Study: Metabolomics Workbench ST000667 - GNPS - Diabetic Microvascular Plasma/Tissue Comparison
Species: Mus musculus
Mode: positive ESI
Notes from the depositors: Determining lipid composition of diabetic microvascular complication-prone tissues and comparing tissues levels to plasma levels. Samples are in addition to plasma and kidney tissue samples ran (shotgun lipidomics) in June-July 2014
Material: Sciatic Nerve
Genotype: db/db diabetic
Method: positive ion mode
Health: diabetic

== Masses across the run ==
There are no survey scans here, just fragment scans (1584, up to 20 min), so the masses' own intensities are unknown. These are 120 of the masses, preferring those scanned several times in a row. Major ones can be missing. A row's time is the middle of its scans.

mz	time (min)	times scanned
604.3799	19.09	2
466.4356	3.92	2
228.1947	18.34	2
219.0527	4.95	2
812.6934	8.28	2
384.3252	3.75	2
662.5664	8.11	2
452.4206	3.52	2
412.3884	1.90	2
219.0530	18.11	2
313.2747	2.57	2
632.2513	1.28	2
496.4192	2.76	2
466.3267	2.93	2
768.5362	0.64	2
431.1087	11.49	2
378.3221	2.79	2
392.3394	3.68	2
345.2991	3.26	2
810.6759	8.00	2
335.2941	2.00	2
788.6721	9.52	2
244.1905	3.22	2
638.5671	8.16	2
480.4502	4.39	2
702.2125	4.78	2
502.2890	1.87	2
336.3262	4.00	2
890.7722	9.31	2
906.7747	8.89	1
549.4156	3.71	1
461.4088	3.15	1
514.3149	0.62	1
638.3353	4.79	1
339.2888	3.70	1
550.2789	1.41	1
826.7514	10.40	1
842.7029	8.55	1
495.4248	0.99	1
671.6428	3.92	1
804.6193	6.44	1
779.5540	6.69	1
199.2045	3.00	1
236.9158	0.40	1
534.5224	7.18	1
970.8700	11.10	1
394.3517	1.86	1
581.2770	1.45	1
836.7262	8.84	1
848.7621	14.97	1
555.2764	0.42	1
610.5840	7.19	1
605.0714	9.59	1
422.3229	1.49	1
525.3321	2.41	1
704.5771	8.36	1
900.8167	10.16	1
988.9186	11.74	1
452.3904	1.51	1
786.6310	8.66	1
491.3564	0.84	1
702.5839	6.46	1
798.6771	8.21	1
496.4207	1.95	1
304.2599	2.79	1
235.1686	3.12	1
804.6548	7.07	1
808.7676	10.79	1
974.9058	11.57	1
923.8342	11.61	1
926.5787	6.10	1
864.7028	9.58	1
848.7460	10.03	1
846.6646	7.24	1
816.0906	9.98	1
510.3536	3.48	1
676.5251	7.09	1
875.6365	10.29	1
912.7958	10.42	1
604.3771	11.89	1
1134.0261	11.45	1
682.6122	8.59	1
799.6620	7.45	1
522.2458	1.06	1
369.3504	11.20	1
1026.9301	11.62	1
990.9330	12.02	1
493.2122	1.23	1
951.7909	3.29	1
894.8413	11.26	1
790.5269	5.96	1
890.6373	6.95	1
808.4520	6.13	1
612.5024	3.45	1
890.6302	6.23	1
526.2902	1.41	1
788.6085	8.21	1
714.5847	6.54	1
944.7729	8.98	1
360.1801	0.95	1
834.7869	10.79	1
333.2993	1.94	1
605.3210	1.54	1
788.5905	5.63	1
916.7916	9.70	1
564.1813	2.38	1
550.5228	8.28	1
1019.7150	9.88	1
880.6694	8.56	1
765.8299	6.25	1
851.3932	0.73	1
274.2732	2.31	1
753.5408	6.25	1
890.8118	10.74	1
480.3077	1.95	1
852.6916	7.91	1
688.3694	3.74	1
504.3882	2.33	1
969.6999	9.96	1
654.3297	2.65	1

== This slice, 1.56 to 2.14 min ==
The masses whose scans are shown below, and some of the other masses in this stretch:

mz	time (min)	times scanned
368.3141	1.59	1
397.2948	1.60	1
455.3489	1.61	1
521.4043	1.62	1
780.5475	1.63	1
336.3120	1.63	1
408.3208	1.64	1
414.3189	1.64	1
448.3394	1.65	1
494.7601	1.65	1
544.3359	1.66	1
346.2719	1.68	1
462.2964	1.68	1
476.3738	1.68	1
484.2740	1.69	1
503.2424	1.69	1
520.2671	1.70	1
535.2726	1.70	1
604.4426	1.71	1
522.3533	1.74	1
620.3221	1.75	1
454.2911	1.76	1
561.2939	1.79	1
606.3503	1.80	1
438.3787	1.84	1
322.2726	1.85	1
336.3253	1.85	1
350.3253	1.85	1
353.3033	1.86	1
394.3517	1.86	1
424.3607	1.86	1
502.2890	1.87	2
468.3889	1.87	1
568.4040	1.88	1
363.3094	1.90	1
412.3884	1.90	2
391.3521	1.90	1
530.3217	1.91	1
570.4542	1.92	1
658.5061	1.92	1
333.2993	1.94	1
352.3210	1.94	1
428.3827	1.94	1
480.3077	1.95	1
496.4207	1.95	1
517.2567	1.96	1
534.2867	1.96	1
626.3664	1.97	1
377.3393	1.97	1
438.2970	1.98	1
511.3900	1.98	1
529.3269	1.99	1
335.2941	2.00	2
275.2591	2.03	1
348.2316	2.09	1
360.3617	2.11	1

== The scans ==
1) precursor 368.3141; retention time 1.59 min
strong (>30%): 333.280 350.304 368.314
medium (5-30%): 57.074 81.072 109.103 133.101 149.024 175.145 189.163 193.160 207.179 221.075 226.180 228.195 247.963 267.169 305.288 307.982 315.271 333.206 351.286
Ion formula C22H42NO3+; adduct and structure open. This scan alone may not settle the call.
Assigned peaks: 133.101 C10H13+; 189.163 C14H21+; 193.160 C13H21O+; 226.180 C13H24NO2+; 228.195 C13H26NO2+; 333.280 C22H37O2+; 350.304 C22H40NO2+; 368.314 C22H42NO3+ precursor

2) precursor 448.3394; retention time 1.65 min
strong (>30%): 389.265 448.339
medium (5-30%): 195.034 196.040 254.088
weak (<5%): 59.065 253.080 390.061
A weak lead: CAR 18:1, C25H47NO4, [M+Na]+.
Assigned peaks: 389.265 C22H38NaO4+; 448.339 C25H47NNaO4+ precursor

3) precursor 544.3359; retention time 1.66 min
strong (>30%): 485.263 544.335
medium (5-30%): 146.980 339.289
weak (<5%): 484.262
Likely formula C26H52NO7P ([M+Na]+, ion C26H52NNaO7P+). Likely class: Glycerophospholipids.
Assigned peaks: 485.263 C23H43NaO7P+; 544.335 C26H52NNaO7P+ precursor

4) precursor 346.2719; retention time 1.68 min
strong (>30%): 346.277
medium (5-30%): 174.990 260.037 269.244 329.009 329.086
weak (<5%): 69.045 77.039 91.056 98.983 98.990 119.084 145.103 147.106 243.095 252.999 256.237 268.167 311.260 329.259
Ion formula probably C22H36NO2+.

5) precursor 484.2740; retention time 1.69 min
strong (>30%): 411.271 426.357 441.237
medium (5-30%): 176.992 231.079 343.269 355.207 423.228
Likely the lipid LPE O-18:3 (C23H44NO6P, [M+Na]+).
Assigned peaks: 176.992 C3H7NaO5P+; 355.207 C19H32O4P+; 423.228 C21H37NaO5P+; 441.237 C21H39NaO6P+

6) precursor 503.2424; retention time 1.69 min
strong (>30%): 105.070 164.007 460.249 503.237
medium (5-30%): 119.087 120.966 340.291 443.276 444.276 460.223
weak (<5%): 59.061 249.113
Low-mass fragments fit 119.087 C9H11+, 105.070 C8H9+.

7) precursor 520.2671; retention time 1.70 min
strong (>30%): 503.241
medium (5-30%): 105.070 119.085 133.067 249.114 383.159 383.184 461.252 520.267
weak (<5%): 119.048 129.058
Ion formula probably C31H38NO6+.
Assigned peaks: 105.070 C8H9+; 119.085 C9H11+; 249.114 C14H17O4+; 383.184 C23H27O5+; 503.241 C31H35O6+; 520.267 C31H38NO6+ precursor

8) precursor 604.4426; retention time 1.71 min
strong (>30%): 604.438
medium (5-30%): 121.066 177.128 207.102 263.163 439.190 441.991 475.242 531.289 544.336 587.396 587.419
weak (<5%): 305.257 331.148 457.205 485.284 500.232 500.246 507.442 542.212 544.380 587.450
Losses from the precursor: NH3 to 587.419. Low-mass fragments fit 121.066 C8H9O+.

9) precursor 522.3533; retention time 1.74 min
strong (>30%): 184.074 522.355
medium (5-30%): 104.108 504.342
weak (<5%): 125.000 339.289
Comes out with scan 3, and the two masses fit one molecule, C26H52NO7P, as [M+Na]+ there and [M+H]+ here. Lipid: LPC 18:1 (C26H52NO7P, [M+H]+).
Assigned peaks: 104.108 C5H14NO+; 125.000 C2H6O4P+; 184.074 C5H15NO4P+; 339.289 C21H39O3+; 504.342 C26H51NO6P+; 522.355 C26H53NO7P+ precursor

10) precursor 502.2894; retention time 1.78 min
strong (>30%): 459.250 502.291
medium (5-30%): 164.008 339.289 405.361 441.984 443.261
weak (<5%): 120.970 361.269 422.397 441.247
Likely formula C23H46NO7P ([M+Na]+, ion C23H46NNaO7P+). Likely class: Glycerophospholipids.
Assigned peaks: 164.008 C2H8NNaO4P+; 459.250 C21H41NaO7P+; 502.291 C23H46NNaO7P+ precursor

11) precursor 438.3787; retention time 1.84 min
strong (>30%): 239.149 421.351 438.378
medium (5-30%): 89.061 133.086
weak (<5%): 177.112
Likely formula C23H48O6 ([M+NH4]+, ion C23H52NO6+). Likely class: Organooxygen compounds.
Structure candidates for C23H48O6 [M+NH4]+, most likely first: 2-[2-[2-[2-(2-tridecoxyethoxy)ethoxy]ethoxy]ethoxy]ethanol, CCCCCCCCCCCCCOCCOCCOCCOCCOCCO, p=20%; CCCCCCCCCCCC(C)OCCOCCOCCOCCOCCO (in silico), p=8%; CC(C)CC(C)CCCC(C)CCOCCOCCOCCOCCOCCO, p=3%; none of these, p=69%
Assigned peaks: 239.149 C10H23O6+; 421.351 C23H49O6+; 438.378 C23H52NO6+ precursor

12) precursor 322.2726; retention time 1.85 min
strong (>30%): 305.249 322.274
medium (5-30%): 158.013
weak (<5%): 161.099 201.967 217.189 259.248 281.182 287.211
Ion formula C20H36NO2+; adduct and structure open.
Structure candidates for C20H32O2 [M+NH4]+, most likely first: 8-Abietenic acid, CC(C)C1CCC2=C(CCC3C(C)(C(=O)O)CCCC23C)C1, p=11%; 8(14)-Abietenic acid, CC(C)C1C=C2CCC3C(C)(C(=O)O)CCCC3(C)C2CC1, p=8%; Dihydroisopimaric acid, CCC1(C)CCC2C(=CCC3C(C)(C(=O)O)CCCC23C)C1, p=4%; none of these, p=77%
Assigned peaks: 305.249 C20H33O2+; 322.274 C20H36NO2+ precursor

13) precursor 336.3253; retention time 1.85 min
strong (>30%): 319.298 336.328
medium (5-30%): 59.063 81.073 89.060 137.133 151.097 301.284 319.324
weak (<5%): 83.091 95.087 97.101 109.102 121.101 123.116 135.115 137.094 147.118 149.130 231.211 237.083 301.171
Ion formula probably C22H42NO+. The call may need more than this one scan.
Assigned peaks: 97.101 C7H13+; 109.102 C8H13+; 121.101 C9H13+; 137.133 C10H17+; 319.298 C22H39O+; 336.328 C22H42NO+ precursor

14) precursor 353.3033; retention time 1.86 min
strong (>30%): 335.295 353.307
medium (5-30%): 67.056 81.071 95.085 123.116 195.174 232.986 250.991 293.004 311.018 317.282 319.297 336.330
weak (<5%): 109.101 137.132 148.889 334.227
Likely formula C22H40O3 ([M+H]+, ion C22H41O3+).
Assigned peaks: 95.085 C7H11+; 109.101 C8H13+; 123.116 C9H15+; 137.132 C10H17+; 195.174 C13H23O+; 317.282 C22H37O+; 335.295 C22H39O2+; 353.307 C22H41O3+ precursor

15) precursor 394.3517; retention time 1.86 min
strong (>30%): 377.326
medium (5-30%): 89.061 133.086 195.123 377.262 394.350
Likely formula C21H44O5 ([M+NH4]+, ion C21H48NO5+). Likely class: Organooxygen compounds.
Structure candidates for C21H44O5 [M+NH4]+, most likely first: 2-[2-[2-(2-tridecoxyethoxy)ethoxy]ethoxy]ethanol, CCCCCCCCCCCCCOCCOCCOCCOCCO, p=26%; 2-[2-[2-[2-(11-methyldodecoxy)ethoxy]ethoxy]ethoxy]ethanol, CC(C)CCCCCCCCCCOCCOCCOCCOCCO, p=3%; none of these, p=71%
Assigned peaks: 195.123 C8H19O5+; 377.326 C21H45O5+; 394.350 C21H48NO5+ precursor

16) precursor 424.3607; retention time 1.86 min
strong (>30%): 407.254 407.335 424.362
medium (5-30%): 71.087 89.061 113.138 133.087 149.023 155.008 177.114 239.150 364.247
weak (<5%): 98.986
[M+NH4]+ of C22H46O6; probably Laureth-5, CCCCCCCCCCCCOCCOCCOCCOCCOCCO or a near isomer. Likely class: Organooxygen compounds.
Assigned peaks: 239.150 C10H23O6+; 407.335 C22H47O6+; 424.362 C22H50NO6+ precursor

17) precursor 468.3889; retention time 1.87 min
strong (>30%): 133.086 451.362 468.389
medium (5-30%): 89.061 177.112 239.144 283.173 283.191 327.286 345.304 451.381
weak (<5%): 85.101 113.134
Likely formula C24H50O7 ([M+NH4]+, ion C24H54NO7+). Likely class: Organooxygen compounds.
Structure candidates for C24H50O7 [M+NH4]+, most likely first: Hexaethylene glycol monododecyl ether, CCCCCCCCCCCCOCCOCCOCCOCCOCCOCCO, p=45%; CCCCCCCCCCC(C)OCCOCCOCCOCCOCCOCCO (in silico), p=4%; CCCCCCCC(CCCC)OCCOCCOCCOCCOCCOCCO, p=3%; none of these, p=48%
Assigned peaks: 85.101 C6H13+; 283.173 C12H27O7+; 451.362 C24H51O7+; 468.389 C24H54NO7+ precursor

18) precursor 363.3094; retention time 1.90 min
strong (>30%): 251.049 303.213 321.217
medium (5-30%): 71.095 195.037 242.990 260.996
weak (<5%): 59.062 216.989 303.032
Ion formula C20H43O5+; adduct and structure open. This scan alone may not settle the call. Much of the strong signal is not assigned to this ion.

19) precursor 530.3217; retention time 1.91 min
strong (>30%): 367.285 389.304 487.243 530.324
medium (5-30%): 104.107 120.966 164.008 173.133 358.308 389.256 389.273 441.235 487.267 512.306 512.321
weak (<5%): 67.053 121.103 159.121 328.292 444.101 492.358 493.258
Level 3: LPE 22:4 | C27H48NO7P | [M+H]+. The chain is known only by its carbons and double bonds.
Assigned peaks: 173.133 C13H17+; 367.285 C22H39O4+; 389.304 C25H41O3+; 487.267 C24H42NO7P+•; 530.324 C27H49NO7P+ precursor

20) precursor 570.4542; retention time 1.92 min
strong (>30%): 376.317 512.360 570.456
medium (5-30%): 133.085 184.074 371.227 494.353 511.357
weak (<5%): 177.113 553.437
Likely formula C29H60O9 ([M+NH4]+, ion C29H64NO9+).

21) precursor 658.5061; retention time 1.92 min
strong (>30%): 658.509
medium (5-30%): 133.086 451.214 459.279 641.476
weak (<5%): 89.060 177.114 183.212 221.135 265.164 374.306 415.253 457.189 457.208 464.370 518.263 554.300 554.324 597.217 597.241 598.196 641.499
Ion formula probably C33H72NO11+. This scan alone may not settle the call.

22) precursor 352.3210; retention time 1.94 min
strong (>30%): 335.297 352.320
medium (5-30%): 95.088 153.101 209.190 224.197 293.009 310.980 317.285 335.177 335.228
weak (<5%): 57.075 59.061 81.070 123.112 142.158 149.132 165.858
Ion formula C22H42NO2+; adduct and structure open. This scan alone may not settle the call.
Assigned peaks: 81.070 C6H9+; 142.158 C9H20N+; 149.132 C11H17+; 209.190 C14H25O+; 317.285 C22H37O+; 335.297 C22H39O2+; 352.320 C22H42NO2+ precursor

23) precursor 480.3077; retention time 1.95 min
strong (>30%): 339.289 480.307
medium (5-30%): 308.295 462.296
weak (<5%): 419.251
Appears at about the same time as scan 10, and together they fit one molecule, C23H46NO7P, as [M+Na]+ there and [M+H]+ here. Level 3: LPE 18:1 | C23H46NO7P | [M+H]+.
Assigned peaks: 308.295 C20H38NO+; 339.289 C21H39O3+; 462.296 C23H45NO6P+; 480.307 C23H47NO7P+ precursor

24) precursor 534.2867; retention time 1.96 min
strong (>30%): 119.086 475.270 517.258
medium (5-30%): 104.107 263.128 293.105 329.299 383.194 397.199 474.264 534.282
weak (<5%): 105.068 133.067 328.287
Low-mass fragments fit 119.086 C9H11+, 104.107 C5H14NO+.

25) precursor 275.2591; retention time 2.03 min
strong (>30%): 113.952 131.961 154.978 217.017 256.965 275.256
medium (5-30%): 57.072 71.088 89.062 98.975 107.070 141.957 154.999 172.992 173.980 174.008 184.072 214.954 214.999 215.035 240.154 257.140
Ion formula probably C16H35O3+. Much of the strong signal is not assigned to this ion.

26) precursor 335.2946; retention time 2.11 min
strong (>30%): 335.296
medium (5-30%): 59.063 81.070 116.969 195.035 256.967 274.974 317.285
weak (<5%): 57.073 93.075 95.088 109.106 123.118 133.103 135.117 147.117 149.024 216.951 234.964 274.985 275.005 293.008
Ion formula probably C22H39O2+. This scan alone may not settle the call.

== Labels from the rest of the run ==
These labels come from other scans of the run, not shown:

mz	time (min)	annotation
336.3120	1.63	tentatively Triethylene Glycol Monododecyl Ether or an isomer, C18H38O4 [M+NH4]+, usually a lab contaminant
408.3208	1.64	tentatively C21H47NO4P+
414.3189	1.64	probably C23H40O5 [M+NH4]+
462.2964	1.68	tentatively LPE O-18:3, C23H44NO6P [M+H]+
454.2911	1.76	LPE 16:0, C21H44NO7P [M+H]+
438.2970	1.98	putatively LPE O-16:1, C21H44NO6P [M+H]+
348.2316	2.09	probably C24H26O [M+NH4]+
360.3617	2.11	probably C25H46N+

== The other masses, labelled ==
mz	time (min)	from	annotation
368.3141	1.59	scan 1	probably C22H42NO3+
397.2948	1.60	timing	probably [M+H]+ of the molecule that gives 414.3189 (C23H40O5)
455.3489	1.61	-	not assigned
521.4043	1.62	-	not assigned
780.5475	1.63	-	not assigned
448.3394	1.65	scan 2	tentatively CAR 18:1, C25H47NO4 [M+Na]+
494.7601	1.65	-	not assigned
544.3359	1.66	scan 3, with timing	probably [M+Na]+ of the molecule that gives 522.3533 (LPC 18:1)
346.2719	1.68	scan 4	tentatively C22H36NO2+
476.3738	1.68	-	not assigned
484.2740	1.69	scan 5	likely LPE O-18:3, C23H44NO6P [M+Na]+
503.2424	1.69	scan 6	not assigned
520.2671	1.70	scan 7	tentatively C31H38NO6+
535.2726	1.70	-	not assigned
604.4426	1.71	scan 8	not assigned
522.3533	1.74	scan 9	LPC 18:1, C26H52NO7P [M+H]+
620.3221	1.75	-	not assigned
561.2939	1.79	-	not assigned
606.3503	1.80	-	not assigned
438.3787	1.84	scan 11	probably C23H48O6 [M+NH4]+
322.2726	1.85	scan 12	C20H36NO2+
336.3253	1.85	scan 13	tentatively C22H42NO+
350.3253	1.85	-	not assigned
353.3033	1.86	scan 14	probably C22H40O3 [M+H]+
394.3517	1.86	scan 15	probably C21H44O5 [M+NH4]+
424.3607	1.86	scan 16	likely Laureth-5 or an isomer, C22H46O6 [M+NH4]+, usually a lab contaminant
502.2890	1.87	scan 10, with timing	probably [M+Na]+ of the molecule that gives 480.3077 (LPE 18:1)
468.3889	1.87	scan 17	probably C24H50O7 [M+NH4]+
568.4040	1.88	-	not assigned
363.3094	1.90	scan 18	probably C20H43O5+ (the spectrum may be mixed)
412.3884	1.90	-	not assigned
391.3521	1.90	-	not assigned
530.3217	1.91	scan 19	LPE 22:4, C27H48NO7P [M+H]+
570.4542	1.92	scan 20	probably C29H60O9 [M+NH4]+
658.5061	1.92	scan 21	tentatively C33H72NO11+
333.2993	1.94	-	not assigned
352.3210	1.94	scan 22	probably C22H42NO2+
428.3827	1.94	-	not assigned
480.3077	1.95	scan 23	LPE 18:1, C23H46NO7P [M+H]+
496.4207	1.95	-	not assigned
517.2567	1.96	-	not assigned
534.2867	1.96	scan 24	not assigned
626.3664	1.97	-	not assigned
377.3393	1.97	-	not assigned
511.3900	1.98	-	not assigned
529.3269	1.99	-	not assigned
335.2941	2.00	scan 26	tentatively C22H39O2+
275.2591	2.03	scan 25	tentatively C16H35O3+ (the spectrum may be mixed)

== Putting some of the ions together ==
- At 1.64 min, 2 masses probably come from one molecule, C23H40O5: 414.3189 [M+NH4]+ and 397.2948 [M+H]+.
- At 1.74 min, 2 masses probably come from one molecule, LPC 18:1 (C26H52NO7P): 522.3533 [M+H]+ and 544.3359 [M+Na]+.
- At 1.95 min, 2 masses probably come from one molecule, LPE 18:1 (C23H46NO7P): 480.3077 [M+H]+ and 502.2890 [M+Na]+.